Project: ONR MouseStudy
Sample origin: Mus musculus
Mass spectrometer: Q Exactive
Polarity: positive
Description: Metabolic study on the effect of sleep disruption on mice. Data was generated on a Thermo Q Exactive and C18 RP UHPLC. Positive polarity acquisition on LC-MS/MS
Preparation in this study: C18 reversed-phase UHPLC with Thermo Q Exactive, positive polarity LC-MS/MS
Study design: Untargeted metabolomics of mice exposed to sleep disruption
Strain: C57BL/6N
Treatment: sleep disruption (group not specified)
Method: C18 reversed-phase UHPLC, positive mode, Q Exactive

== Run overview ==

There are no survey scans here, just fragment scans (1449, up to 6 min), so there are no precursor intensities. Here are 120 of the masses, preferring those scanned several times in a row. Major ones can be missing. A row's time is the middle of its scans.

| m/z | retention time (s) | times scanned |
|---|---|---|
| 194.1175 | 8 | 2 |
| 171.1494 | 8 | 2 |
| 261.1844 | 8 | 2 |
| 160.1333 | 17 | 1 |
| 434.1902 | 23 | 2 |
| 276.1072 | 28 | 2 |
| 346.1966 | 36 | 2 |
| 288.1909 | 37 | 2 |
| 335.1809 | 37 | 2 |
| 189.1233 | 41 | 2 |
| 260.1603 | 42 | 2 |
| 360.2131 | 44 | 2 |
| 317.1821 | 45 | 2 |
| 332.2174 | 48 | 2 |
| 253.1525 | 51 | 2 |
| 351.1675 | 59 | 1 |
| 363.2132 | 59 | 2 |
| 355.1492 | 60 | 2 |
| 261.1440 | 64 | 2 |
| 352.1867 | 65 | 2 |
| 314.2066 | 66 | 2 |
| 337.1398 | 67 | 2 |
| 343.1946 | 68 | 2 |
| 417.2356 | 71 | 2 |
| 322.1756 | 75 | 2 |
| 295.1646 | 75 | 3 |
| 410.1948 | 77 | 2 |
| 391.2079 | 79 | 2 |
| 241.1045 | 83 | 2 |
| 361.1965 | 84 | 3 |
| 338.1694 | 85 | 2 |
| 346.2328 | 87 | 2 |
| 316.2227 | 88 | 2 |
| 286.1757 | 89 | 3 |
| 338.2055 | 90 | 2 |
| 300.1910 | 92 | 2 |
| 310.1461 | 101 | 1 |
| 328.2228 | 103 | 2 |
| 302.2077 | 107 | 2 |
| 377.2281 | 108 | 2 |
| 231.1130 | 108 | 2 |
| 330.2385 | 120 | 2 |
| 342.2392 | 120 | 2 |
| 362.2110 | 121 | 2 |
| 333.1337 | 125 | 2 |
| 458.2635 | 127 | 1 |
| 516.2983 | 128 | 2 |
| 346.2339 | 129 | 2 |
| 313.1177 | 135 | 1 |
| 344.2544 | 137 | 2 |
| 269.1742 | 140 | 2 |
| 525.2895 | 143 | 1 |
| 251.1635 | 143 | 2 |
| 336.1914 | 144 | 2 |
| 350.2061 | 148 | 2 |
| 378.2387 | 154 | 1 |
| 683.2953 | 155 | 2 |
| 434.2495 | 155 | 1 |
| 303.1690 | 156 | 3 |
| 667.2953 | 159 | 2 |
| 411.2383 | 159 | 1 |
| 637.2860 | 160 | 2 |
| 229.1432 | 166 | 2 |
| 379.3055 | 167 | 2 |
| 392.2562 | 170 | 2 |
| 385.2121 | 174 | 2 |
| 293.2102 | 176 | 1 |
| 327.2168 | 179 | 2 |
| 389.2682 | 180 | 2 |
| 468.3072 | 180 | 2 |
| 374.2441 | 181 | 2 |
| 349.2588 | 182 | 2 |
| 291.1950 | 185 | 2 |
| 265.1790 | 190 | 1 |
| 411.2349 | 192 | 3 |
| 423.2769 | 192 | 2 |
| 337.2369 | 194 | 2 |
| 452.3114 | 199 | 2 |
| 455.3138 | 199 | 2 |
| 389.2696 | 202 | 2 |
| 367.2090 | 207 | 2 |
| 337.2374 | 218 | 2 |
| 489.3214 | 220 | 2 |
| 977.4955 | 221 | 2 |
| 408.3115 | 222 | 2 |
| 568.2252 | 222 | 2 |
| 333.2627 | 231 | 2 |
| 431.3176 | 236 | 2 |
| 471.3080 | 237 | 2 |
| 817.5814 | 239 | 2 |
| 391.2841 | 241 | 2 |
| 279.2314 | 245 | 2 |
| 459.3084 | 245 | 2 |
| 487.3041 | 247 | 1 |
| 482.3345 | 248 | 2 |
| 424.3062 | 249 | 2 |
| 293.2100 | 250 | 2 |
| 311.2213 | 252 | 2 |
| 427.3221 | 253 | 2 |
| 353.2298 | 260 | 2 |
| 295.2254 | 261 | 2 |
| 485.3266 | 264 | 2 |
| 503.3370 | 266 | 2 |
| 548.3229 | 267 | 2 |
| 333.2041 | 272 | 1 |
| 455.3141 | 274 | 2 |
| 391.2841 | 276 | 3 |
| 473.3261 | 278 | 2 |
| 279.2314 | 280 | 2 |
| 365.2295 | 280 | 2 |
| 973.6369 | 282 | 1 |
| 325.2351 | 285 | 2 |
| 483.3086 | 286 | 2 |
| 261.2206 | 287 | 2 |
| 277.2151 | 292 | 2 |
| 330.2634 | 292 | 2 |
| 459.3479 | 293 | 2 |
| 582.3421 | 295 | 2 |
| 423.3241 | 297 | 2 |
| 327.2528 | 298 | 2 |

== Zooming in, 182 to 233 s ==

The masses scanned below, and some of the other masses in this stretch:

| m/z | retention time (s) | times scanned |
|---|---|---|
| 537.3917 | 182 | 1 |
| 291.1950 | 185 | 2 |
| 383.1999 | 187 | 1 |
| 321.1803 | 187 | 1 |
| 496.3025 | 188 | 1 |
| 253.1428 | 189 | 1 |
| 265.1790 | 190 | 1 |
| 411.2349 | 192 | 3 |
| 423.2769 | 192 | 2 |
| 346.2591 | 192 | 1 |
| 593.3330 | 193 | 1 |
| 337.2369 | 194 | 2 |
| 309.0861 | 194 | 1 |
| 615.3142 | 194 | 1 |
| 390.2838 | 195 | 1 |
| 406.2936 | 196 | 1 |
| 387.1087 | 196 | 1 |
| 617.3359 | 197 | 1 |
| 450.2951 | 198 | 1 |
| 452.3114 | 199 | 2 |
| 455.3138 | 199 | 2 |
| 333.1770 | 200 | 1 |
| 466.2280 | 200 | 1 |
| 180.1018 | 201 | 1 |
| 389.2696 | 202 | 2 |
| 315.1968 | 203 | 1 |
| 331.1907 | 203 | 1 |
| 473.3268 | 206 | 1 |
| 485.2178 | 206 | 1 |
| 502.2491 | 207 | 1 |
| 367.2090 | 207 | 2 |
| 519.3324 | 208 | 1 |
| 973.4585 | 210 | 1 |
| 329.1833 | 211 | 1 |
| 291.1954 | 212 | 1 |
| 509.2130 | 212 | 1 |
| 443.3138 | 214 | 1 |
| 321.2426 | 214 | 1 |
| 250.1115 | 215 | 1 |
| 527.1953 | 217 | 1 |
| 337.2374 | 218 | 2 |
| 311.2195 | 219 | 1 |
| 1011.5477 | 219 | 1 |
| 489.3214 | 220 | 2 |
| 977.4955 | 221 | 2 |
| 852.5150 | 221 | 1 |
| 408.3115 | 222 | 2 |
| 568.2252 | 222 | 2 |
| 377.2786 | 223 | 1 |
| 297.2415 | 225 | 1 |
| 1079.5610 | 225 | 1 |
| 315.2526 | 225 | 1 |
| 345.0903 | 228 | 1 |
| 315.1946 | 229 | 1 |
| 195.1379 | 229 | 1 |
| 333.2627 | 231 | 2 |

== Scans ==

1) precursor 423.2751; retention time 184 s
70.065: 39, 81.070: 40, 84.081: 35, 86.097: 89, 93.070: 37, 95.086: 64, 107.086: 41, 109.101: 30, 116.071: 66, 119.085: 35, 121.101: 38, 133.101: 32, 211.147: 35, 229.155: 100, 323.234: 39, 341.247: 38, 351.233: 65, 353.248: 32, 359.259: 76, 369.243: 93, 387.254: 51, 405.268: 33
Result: Neutral losses: 2 H2O to 387.254, 3 H2O to 369.243, CH2O2 + H2O to 359.259. Fragments with one fitting formula: 119.085 C9H11+, 116.071 C5H10NO2+, 109.101 C8H13+, 107.086 C8H11+, 95.086 C7H11+, 93.070 C7H9+, 86.097 C5H12N+, 84.081 C5H10N+, 81.070 C6H9+, 70.065 C4H8N+. Often a marker: 86.097 (leucine or isoleucine immonium), 84.081 (lysine or pipecolate immonium), 70.065 (proline immonium); isomers are possible. Formula: undetermined. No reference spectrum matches.

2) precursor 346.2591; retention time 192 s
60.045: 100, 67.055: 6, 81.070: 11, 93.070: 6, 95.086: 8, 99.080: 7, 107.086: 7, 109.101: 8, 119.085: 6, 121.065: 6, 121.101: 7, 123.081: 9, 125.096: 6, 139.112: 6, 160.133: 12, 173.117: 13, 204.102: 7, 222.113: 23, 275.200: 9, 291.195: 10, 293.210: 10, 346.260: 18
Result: Fragments with one fitting formula: 160.133 C8H18NO2+, 123.081 C8H11O+, 119.085 C9H11+, 109.101 C8H13+, 107.086 C8H11+, 95.086 C7H11+, 93.070 C7H9+, 81.070 C6H9+, 67.055 C5H7+, 60.045 C2H6NO+. Ranked ion formulas (unconfirmed): C18H36NO5+ 0.46. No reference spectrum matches.

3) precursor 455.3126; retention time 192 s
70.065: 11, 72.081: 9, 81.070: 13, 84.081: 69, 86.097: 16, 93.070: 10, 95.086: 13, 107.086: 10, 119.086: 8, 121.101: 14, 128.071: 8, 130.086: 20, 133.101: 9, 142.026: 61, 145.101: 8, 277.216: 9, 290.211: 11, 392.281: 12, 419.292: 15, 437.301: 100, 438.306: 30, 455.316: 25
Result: Neutral losses: H2O to 437.301, 2 H2O to 419.292. Fragments with one fitting formula: 145.101 C11H13+, 130.086 C6H12NO2+, 119.086 C9H11+, 107.086 C8H11+, 95.086 C7H11+, 93.070 C7H9+, 86.097 C5H12N+, 84.081 C5H10N+, 81.070 C6H9+, 72.081 C4H10N+, 70.065 C4H8N+. Often a marker: 86.097 (leucine or isoleucine immonium), 84.081 (lysine or pipecolate immonium); isomers are possible. Formula: undetermined. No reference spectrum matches.

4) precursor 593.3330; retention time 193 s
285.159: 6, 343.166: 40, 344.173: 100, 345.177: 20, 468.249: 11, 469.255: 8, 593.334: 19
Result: C33H45N4O6+; most likely C33H44N4O6 as [M+H]+. No structure assigned. Estimated probability 0.74.
Ranked candidates for C33H44N4O6 [M+H]+:
- 16% CCC1=C(C)C(Cc2[nH]c(C=C3N=C(CC4NC(=O)C(C)C4CC)C(C)=C3CCC(=O)O)c(CCC(=O)O)c2C)NC1=O (in silico)
- 84% something else
Peaks:
- 593.334: C33H45N4O6+ precursor
- 468.249: C26H34N3O5+ (loss of C7H11NO)
- 344.173: C19H24N2O4+•
- 343.166: C19H23N2O4+
- 285.159: C17H21N2O2+

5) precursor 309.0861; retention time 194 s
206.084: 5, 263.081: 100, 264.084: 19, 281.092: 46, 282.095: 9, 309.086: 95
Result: Likely Flazin, O=C(O)c1cc2c([nH]c3ccccc32)c(-c2ccc(CO)o2)n1 (C17H12N2O4, [M+H]+). Estimated probability 0.75.
Ranked candidates for C17H12N2O4 [M+H]+:
- 75% Flazin, O=C(O)c1cc2c([nH]c3ccccc32)c(-c2ccc(CO)o2)n1
- 25% something else
Peaks:
- 309.086: C17H13N2O4+ precursor
- 281.092: C16H13N2O3+ (loss of CO)
- 263.081: C16H11N2O2+ (loss of CH2O2)

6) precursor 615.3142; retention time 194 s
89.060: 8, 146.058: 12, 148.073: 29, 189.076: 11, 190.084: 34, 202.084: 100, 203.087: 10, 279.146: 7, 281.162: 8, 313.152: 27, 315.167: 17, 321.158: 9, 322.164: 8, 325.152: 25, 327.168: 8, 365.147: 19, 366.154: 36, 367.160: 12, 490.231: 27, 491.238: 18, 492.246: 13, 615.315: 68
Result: Comes out with scan 4, and together they fit one molecule, C33H44N4O6, as [M+H]+ there and [M+Na]+ here. Tentatively Urobilinogen, CCC1=C(C)C(Cc2[nH]c(Cc3[nH]c(CC4NC(=O)C(C)=C4CC)c(C)c3CCC(=O)O)c(CCC(=O)O)c2C)NC1=O (C33H44N4O6, [M+Na]+). Estimated probability 0.64. Likely class: Tetrapyrroles and derivatives.
Ranked candidates for C33H44N4O6 [M+Na]+:
- 64% Urobilinogen, CCC1=C(C)C(Cc2[nH]c(Cc3[nH]c(CC4NC(=O)C(C)=C4CC)c(C)c3CCC(=O)O)c(CCC(=O)O)c2C)NC1=O
- 4% CCC1=C(C)C(Cc2[nH]c(Cc3[nH]c(CC4NC(=O)C(CC)=C4C)c(C)c3CCC(=O)O)c(CCC(=O)O)c2C)NC1=O
- 32% something else
Peaks:
- 615.315: C33H44N4NaO6+ precursor
- 492.246: C26H35N3NaO5+ (loss of C7H9NO)
- 491.238: C28H36NaO6+ (loss of C5H8N4)
- 321.158: C18H22N2NaO2+
- 202.084: C10H13NNaO2+
- 190.084: C9H13NNaO2+
- 189.076: C8H13O5+
- 148.073: C7H11NNaO+
- 146.058: C7H9NNaO+

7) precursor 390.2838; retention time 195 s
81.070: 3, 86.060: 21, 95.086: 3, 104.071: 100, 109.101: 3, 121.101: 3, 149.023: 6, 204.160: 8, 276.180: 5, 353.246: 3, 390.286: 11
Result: Ranked ion formulas (unconfirmed): C20H40NO6+ 0.66. Assuming C20H40NO6+: assigned ions: 276.180 C13H26NO5+, 204.160 C10H22NO3+, 149.023 C8H5O3+. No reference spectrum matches.

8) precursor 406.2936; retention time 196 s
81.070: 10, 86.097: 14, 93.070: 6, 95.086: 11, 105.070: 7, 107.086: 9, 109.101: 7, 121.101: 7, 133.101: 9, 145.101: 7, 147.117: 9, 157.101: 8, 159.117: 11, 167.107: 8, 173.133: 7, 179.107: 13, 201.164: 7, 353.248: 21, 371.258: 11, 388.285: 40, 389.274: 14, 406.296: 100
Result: Composition C24H40NO4+; not identified further. This scan alone may not settle the call. Estimated probability 0.97.
Peaks:
- 406.296: C24H40NO4+ precursor
- 388.285: C24H38NO3+ (loss of H2O)
- 371.258: C24H35O3+ (loss of H2O + NH3)
- 353.248: C24H33O2+ (loss of 2 H2O + NH3)
- 201.164: C15H21+
- 179.107: C11H15O2+
- 173.133: C13H17+
- 167.107: C10H15O2+
- 159.117: C12H15+
- 157.101: C12H13+
- 147.117: C11H15+
- 145.101: C11H13+
- 109.101: C8H13+
- 107.086: C8H11+
- 105.070: C8H9+
- 95.086: C7H11+
- 93.070: C7H9+
- 86.097: C5H12N+
- 81.070: C6H9+

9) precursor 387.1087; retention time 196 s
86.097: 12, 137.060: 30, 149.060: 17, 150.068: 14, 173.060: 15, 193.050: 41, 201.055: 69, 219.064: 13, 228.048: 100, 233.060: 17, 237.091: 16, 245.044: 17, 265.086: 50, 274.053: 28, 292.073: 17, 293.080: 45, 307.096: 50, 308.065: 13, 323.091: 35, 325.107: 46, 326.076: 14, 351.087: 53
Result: Neutral losses: 2 H2O to 351.087. Fragments with one fitting formula: 86.097 C5H12N+. Formula: undetermined. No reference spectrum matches.

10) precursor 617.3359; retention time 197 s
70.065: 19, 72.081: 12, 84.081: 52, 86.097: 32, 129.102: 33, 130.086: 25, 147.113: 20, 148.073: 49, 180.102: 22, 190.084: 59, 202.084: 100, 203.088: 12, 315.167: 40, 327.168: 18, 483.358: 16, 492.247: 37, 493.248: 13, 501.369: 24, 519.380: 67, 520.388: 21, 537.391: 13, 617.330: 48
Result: Fragments with one fitting formula: 147.113 C6H15N2O2+, 130.086 C6H12NO2+, 86.097 C5H12N+, 84.081 C5H10N+, 72.081 C4H10N+, 70.065 C4H8N+. Often a marker: 84.081 (lysine or pipecolate immonium), 70.065 (proline immonium); isomers are possible. Formula: undetermined. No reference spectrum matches.

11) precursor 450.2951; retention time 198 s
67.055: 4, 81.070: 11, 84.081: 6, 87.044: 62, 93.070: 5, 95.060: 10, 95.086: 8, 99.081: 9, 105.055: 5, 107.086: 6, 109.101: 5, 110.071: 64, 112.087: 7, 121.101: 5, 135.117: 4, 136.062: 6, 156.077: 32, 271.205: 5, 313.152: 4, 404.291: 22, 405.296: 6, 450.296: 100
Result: Tentative composition C24H40N3O5+. Estimated probability 0.58.
Peaks:
- 450.296: C24H40N3O5+ precursor
- 404.291: C23H38N3O3+ (loss of CH2O2)
- 271.205: C19H27O+ (loss of C5H13N3O4)
- 156.077: C6H10N3O2+
- 135.117: C10H15+
- 112.087: C5H10N3+
- 110.071: C5H8N3+
- 109.101: C8H13+
- 107.086: C8H11+
- 105.055: C4H9O3+
- 99.081: C6H11O+
- 95.086: C7H11+
- 95.060: C5H7N2+
- 93.070: C7H9+
- 87.044: C4H7O2+
- 84.081: C5H10N+
- 81.070: C6H9+
- 67.055: C5H7+

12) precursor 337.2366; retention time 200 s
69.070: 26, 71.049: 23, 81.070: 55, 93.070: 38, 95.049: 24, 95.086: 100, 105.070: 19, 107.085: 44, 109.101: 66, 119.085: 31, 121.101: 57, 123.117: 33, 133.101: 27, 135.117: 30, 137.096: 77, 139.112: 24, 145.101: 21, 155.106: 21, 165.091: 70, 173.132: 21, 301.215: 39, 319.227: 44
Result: Neutral losses: H2O to 319.227, 2 H2O to 301.215. Fragments with one fitting formula: 173.132 C13H17+, 145.101 C11H13+, 135.117 C10H15+, 123.117 C9H15+, 119.085 C9H11+, 109.101 C8H13+, 107.085 C8H11+, 105.070 C8H9+, 95.086 C7H11+, 93.070 C7H9+, 81.070 C6H9+, 71.049 C4H7O+, 69.070 C5H9+. Formula: undetermined. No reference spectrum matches.

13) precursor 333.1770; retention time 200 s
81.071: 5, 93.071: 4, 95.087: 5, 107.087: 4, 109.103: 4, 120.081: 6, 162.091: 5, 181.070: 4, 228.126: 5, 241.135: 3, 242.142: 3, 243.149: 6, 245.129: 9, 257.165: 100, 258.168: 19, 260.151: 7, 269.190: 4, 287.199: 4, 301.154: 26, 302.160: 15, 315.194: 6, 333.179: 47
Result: Tentative composition C16H26N2NaO4+. The call may need more than this one scan. Estimated probability 0.54.
Peaks:
- 333.179: C16H26N2NaO4+ precursor
- 302.160: C15H23N2NaO3+•
- 301.154: C15H22N2NaO3+ (loss of CH4O)
- 257.165: C16H21N2O+
- 245.129: C14H17N2O2+
- 243.149: C15H19N2O+
- 162.091: C10H12NO+ (loss of C6H14NNaO3)
- 120.081: C8H10N+

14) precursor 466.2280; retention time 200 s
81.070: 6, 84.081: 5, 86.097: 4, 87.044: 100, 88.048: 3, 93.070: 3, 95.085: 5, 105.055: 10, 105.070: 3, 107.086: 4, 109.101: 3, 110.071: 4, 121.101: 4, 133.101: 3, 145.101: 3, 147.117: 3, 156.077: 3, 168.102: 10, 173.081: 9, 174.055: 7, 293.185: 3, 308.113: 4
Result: Fragments with one fitting formula: 105.055 C4H9O3+, 95.085 C7H11+, 87.044 C4H7O2+, 81.070 C6H9+. Formula: undetermined. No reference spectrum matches.

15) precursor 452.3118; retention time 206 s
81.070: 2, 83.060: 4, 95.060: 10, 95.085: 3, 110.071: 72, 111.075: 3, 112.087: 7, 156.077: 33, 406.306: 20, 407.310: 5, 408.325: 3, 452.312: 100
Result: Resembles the [M+H]+ spectrum of FA 18:2 amide of histidine (m/z 418.3064); the precursor differs by +H2O2. 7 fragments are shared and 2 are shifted. Ion C24H42N3O5+, neutral C24H41N3O5. Most simply two hydroxyls across a double bond, position undetermined. The link is tentative.
Peaks:
- 452.312: C24H42N3O5+ precursor
- 406.306: C23H40N3O3+ (loss of CH2O2)
- 156.077: C6H10N3O2+
- 112.087: C5H10N3+
- 110.071: C5H8N3+
- 95.085: C7H11+
- 95.060: C5H7N2+
- 83.060: C4H7N2+
- 81.070: C6H9+

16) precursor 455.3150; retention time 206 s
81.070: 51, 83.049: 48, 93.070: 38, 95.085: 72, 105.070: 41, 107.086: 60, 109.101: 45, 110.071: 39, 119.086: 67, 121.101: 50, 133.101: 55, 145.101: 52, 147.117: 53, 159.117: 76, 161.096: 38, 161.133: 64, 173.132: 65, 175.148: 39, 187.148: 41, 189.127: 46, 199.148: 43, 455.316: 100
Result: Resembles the [M+H-H2O]+ spectrum of enoxolone (CC1(C(=O)O)CCC2(C)CCC3(C)C(=CC(=O)C4C5(C)CCC(O)C(C)(C)C5CCC43C)C2C1, m/z 453.3363); the precursor differs by +O -CH2. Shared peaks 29, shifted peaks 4. Ion formula C29H43O4+. The formula is firmer than the structure.
Peaks:
- 455.316: C29H43O4+ precursor
- 199.148: C15H19+
- 189.127: C13H17O+
- 187.148: C14H19+
- 175.148: C13H19+
- 173.132: C13H17+
- 161.133: C12H17+
- 161.096: C11H13O+
- 159.117: C12H15+
- 147.117: C11H15+
- 145.101: C11H13+
- 119.086: C9H11+
- 109.101: C8H13+
- 107.086: C8H11+
- 105.070: C8H9+
- 95.085: C7H11+
- 93.070: C7H9+
- 83.049: C5H7O+
- 81.070: C6H9+

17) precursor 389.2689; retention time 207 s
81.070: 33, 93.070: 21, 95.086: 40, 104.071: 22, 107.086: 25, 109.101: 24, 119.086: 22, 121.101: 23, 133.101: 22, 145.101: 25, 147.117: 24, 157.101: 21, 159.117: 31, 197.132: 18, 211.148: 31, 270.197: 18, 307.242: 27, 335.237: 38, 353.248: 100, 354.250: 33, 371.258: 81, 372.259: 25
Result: Composition C24H37O4+; not identified further. Estimated probability 1.00.
Peaks:
- 371.258: C24H35O3+ (loss of H2O)
- 353.248: C24H33O2+ (loss of 2 H2O)
- 335.237: C24H31O+ (loss of 3 H2O)
- 307.242: C23H31+
- 270.197: C19H26O+•
- 211.148: C16H19+ (loss of C8H18O4)
- 197.132: C15H17+ (loss of C9H20O4)
- 159.117: C12H15+
- 157.101: C12H13+
- 147.117: C11H15+
- 145.101: C11H13+
- 119.086: C9H11+
- 109.101: C8H13+
- 107.086: C8H11+
- 95.086: C7H11+
- 93.070: C7H9+
- 81.070: C6H9+

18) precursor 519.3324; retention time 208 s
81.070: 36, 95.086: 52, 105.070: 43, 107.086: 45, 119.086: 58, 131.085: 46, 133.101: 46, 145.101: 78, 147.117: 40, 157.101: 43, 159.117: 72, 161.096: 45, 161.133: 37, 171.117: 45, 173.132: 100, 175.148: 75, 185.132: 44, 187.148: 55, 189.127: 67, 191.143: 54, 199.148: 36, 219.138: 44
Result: C30H47O7+; most likely C30H46O7 as [M+H]+. No structure assigned. Estimated probability 0.91.
Peaks:
- 219.138: C14H19O2+
- 199.148: C15H19+
- 191.143: C13H19O+
- 189.127: C13H17O+
- 187.148: C14H19+
- 185.132: C14H17+
- 175.148: C13H19+
- 173.132: C13H17+
- 171.117: C13H15+
- 161.133: C12H17+
- 161.096: C11H13O+
- 159.117: C12H15+
- 157.101: C12H13+
- 147.117: C11H15+
- 145.101: C11H13+
- 131.085: C10H11+
- 119.086: C9H11+
- 107.086: C8H11+
- 105.070: C8H9+
- 95.086: C7H11+
- 81.070: C6H9+

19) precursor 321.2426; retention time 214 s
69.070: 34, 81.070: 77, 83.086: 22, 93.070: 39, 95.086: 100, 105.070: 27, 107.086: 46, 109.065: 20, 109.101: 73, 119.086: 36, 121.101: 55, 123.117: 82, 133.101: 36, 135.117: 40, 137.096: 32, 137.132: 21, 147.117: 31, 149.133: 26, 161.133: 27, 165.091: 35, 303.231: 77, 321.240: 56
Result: C20H33O3+; most likely C20H32O3 as [M+H]+. No structure assigned. Estimated probability 0.87. Likely class: Prenol lipids.
Peaks:
- 321.240: C20H33O3+ precursor
- 303.231: C20H31O2+ (loss of H2O)
- 165.091: C10H13O2+ (loss of C10H20O)
- 161.133: C12H17+ (loss of C8H16O3)
- 149.133: C11H17+ (loss of C9H16O3)
- 147.117: C11H15+ (loss of C9H18O3)
- 137.132: C10H17+ (loss of C10H16O3)
- 137.096: C9H13O+ (loss of C11H20O2)
- 135.117: C10H15+ (loss of C10H18O3)
- 123.117: C9H15+ (loss of C11H18O3)
- 119.086: C9H11+
- 109.101: C8H13+
- 109.065: C7H9O+
- 107.086: C8H11+
- 105.070: C8H9+
- 95.086: C7H11+
- 93.070: C7H9+
- 83.086: C6H11+
- 81.070: C6H9+
- 69.070: C5H9+

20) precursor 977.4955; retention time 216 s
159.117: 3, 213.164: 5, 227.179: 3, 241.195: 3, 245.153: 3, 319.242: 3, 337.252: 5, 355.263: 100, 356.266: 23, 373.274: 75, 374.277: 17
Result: Composition C48H81O16S2+; not identified further. Estimated probability 1.00.
Ranked candidates for C24H40O8S [2M+H]+:
- 13% Cholic acid 3-sulfate, CC(CCC(=O)O)C1CCC2C3C(O)CC4CC(OS(=O)(=O)O)CCC4(C)C3CC(O)C12C
- 87% something else
Peaks:
- 373.274: C24H37O3+
- 355.263: C24H35O2+
- 337.252: C24H33O+
- 213.164: C16H21+

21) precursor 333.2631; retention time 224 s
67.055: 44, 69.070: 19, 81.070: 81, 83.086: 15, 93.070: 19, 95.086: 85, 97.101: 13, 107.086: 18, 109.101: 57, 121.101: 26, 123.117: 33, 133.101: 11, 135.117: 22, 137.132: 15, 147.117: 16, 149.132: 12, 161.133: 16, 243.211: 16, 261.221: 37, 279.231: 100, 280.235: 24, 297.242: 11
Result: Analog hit: 13,14-dihydro Prostaglandin F1-alpha | CCCCCC(O)CCC1C(O)CC(O)C1CCCCCCC(=O)O | [M+H]+ | delta -26.0157 | -C2H2. 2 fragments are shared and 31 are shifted. So [M+H]+ of C18H36O5. Likely change: C2H2 fewer. Treat the relationship as a lead only.
Peaks:
- 297.242: C18H33O3+ (loss of 2 H2O)
- 279.231: C18H31O2+ (loss of 3 H2O)
- 261.221: C18H29O+
- 243.211: C18H27+
- 161.133: C12H17+
- 149.132: C11H17+
- 147.117: C11H15+
- 137.132: C10H17+
- 135.117: C10H15+
- 123.117: C9H15+
- 109.101: C8H13+
- 107.086: C8H11+
- 97.101: C7H13+
- 95.086: C7H11+
- 93.070: C7H9+
- 83.086: C6H11+
- 81.070: C6H9+
- 69.070: C5H9+
- 67.055: C5H7+

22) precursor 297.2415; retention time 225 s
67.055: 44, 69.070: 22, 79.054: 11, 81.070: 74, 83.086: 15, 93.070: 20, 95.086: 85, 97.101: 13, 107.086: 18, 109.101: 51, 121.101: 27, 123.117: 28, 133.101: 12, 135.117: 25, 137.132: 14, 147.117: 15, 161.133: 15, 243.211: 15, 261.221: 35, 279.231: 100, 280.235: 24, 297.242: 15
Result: Composition C18H33O3+; not identified further. Estimated probability 1.00.
Peaks:
- 297.242: C18H33O3+ precursor
- 279.231: C18H31O2+ (loss of H2O)
- 261.221: C18H29O+ (loss of 2 H2O)
- 243.211: C18H27+ (loss of 3 H2O)
- 161.133: C12H17+
- 147.117: C11H15+
- 137.132: C10H17+ (loss of C8H16O3)
- 135.117: C10H15+ (loss of C8H18O3)
- 123.117: C9H15+ (loss of C9H18O3)
- 109.101: C8H13+ (loss of C10H20O3)
- 107.086: C8H11+ (loss of C10H22O3)
- 97.101: C7H13+
- 95.086: C7H11+
- 93.070: C7H9+
- 83.086: C6H11+
- 81.070: C6H9+
- 79.054: C6H7+
- 69.070: C5H9+
- 67.055: C5H7+

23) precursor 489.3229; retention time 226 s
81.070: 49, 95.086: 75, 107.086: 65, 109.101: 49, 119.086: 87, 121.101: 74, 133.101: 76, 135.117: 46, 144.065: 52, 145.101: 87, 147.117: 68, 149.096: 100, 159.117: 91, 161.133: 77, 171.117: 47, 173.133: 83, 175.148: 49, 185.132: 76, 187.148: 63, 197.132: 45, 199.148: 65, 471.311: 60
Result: C29H45O6+; most likely C29H44O6 as [M+H]+. No structure assigned. Estimated probability 0.82.
Ranked candidates for C29H44O6 [M+H]+:
- 13% CC1(C)CCC2(C(=O)O)CCC3=C(CCC4C3(C)CCC3C4(C)CC(O)C(O)C3(C)C(=O)O)C2C1
- 87% something else
Peaks:
- 471.311: C29H43O5+ (loss of H2O)
- 199.148: C15H19+
- 197.132: C15H17+
- 187.148: C14H19+
- 185.132: C14H17+
- 175.148: C13H19+
- 173.133: C13H17+
- 171.117: C13H15+
- 161.133: C12H17+
- 159.117: C12H15+
- 149.096: C10H13O+
- 147.117: C11H15+
- 145.101: C11H13+
- 135.117: C10H15+
- 119.086: C9H11+
- 109.101: C8H13+
- 107.086: C8H11+
- 95.086: C7H11+
- 81.070: C6H9+

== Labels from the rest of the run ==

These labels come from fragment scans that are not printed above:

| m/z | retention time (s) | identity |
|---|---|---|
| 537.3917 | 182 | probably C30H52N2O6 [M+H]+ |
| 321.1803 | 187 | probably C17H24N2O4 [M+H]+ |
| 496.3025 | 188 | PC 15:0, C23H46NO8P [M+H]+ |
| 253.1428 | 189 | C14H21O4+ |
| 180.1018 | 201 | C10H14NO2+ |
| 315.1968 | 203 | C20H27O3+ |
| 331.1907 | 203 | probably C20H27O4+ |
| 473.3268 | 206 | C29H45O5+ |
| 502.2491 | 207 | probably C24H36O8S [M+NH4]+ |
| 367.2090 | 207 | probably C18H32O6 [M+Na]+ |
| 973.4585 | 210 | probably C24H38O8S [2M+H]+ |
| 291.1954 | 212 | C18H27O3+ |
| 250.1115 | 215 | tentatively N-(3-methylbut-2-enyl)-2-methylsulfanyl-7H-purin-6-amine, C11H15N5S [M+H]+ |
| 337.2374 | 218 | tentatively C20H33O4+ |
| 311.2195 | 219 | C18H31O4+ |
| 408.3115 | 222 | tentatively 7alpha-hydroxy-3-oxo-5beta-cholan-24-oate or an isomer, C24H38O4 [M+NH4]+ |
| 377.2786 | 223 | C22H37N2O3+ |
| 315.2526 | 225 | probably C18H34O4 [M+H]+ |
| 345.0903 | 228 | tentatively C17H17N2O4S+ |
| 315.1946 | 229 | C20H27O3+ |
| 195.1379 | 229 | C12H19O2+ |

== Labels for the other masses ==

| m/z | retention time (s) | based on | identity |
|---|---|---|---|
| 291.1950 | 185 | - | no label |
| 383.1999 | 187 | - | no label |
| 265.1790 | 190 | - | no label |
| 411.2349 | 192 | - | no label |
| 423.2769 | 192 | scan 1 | no label |
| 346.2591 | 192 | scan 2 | no label |
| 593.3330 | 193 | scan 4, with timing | probably [M+H]+ of the molecule that gives 615.3142 (tentatively Urobilinogen) |
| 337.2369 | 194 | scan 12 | no label |
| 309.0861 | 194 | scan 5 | likely Flazin, C17H12N2O4 [M+H]+ |
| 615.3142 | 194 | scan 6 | tentatively Urobilinogen, C33H44N4O6 [M+Na]+ |
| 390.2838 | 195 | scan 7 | no label |
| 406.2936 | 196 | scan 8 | probably C24H40NO4+ |
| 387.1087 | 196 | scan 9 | no label |
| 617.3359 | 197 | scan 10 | no label |
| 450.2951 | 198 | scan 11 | tentatively C24H40N3O5+ |
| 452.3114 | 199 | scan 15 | probably C24H41N3O5 [M+H]+ |
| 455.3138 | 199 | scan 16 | C29H43O4+ |
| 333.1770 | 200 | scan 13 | tentatively C16H26N2NaO4+ |
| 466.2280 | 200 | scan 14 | no label |
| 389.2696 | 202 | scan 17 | C24H37O4+ |
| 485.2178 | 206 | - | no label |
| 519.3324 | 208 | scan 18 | probably C30H46O7 [M+H]+ |
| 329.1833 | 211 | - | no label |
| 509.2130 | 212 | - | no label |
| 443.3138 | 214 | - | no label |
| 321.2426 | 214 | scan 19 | probably C20H32O3 [M+H]+ |
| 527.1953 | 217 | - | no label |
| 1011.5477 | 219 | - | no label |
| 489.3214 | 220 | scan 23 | probably C29H44O6 [M+H]+ |
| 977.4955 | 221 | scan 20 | C48H81O16S2+ |
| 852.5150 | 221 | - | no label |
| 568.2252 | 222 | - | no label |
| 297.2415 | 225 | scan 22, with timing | probably [M+H-H2O]+ of the molecule that gives 315.2526 (C18H34O4) |
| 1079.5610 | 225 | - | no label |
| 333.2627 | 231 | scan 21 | probably C18H36O5 [M+H]+ |

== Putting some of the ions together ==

- At 194 s, 2 masses probably come from one molecule, tentatively Urobilinogen (C33H44N4O6): 615.3142 [M+Na]+ and 593.3330 [M+H]+.
- At 225 s, 2 masses probably come from one molecule, C18H34O4: 315.2526 [M+H]+ and 297.2415 [M+H-H2O]+.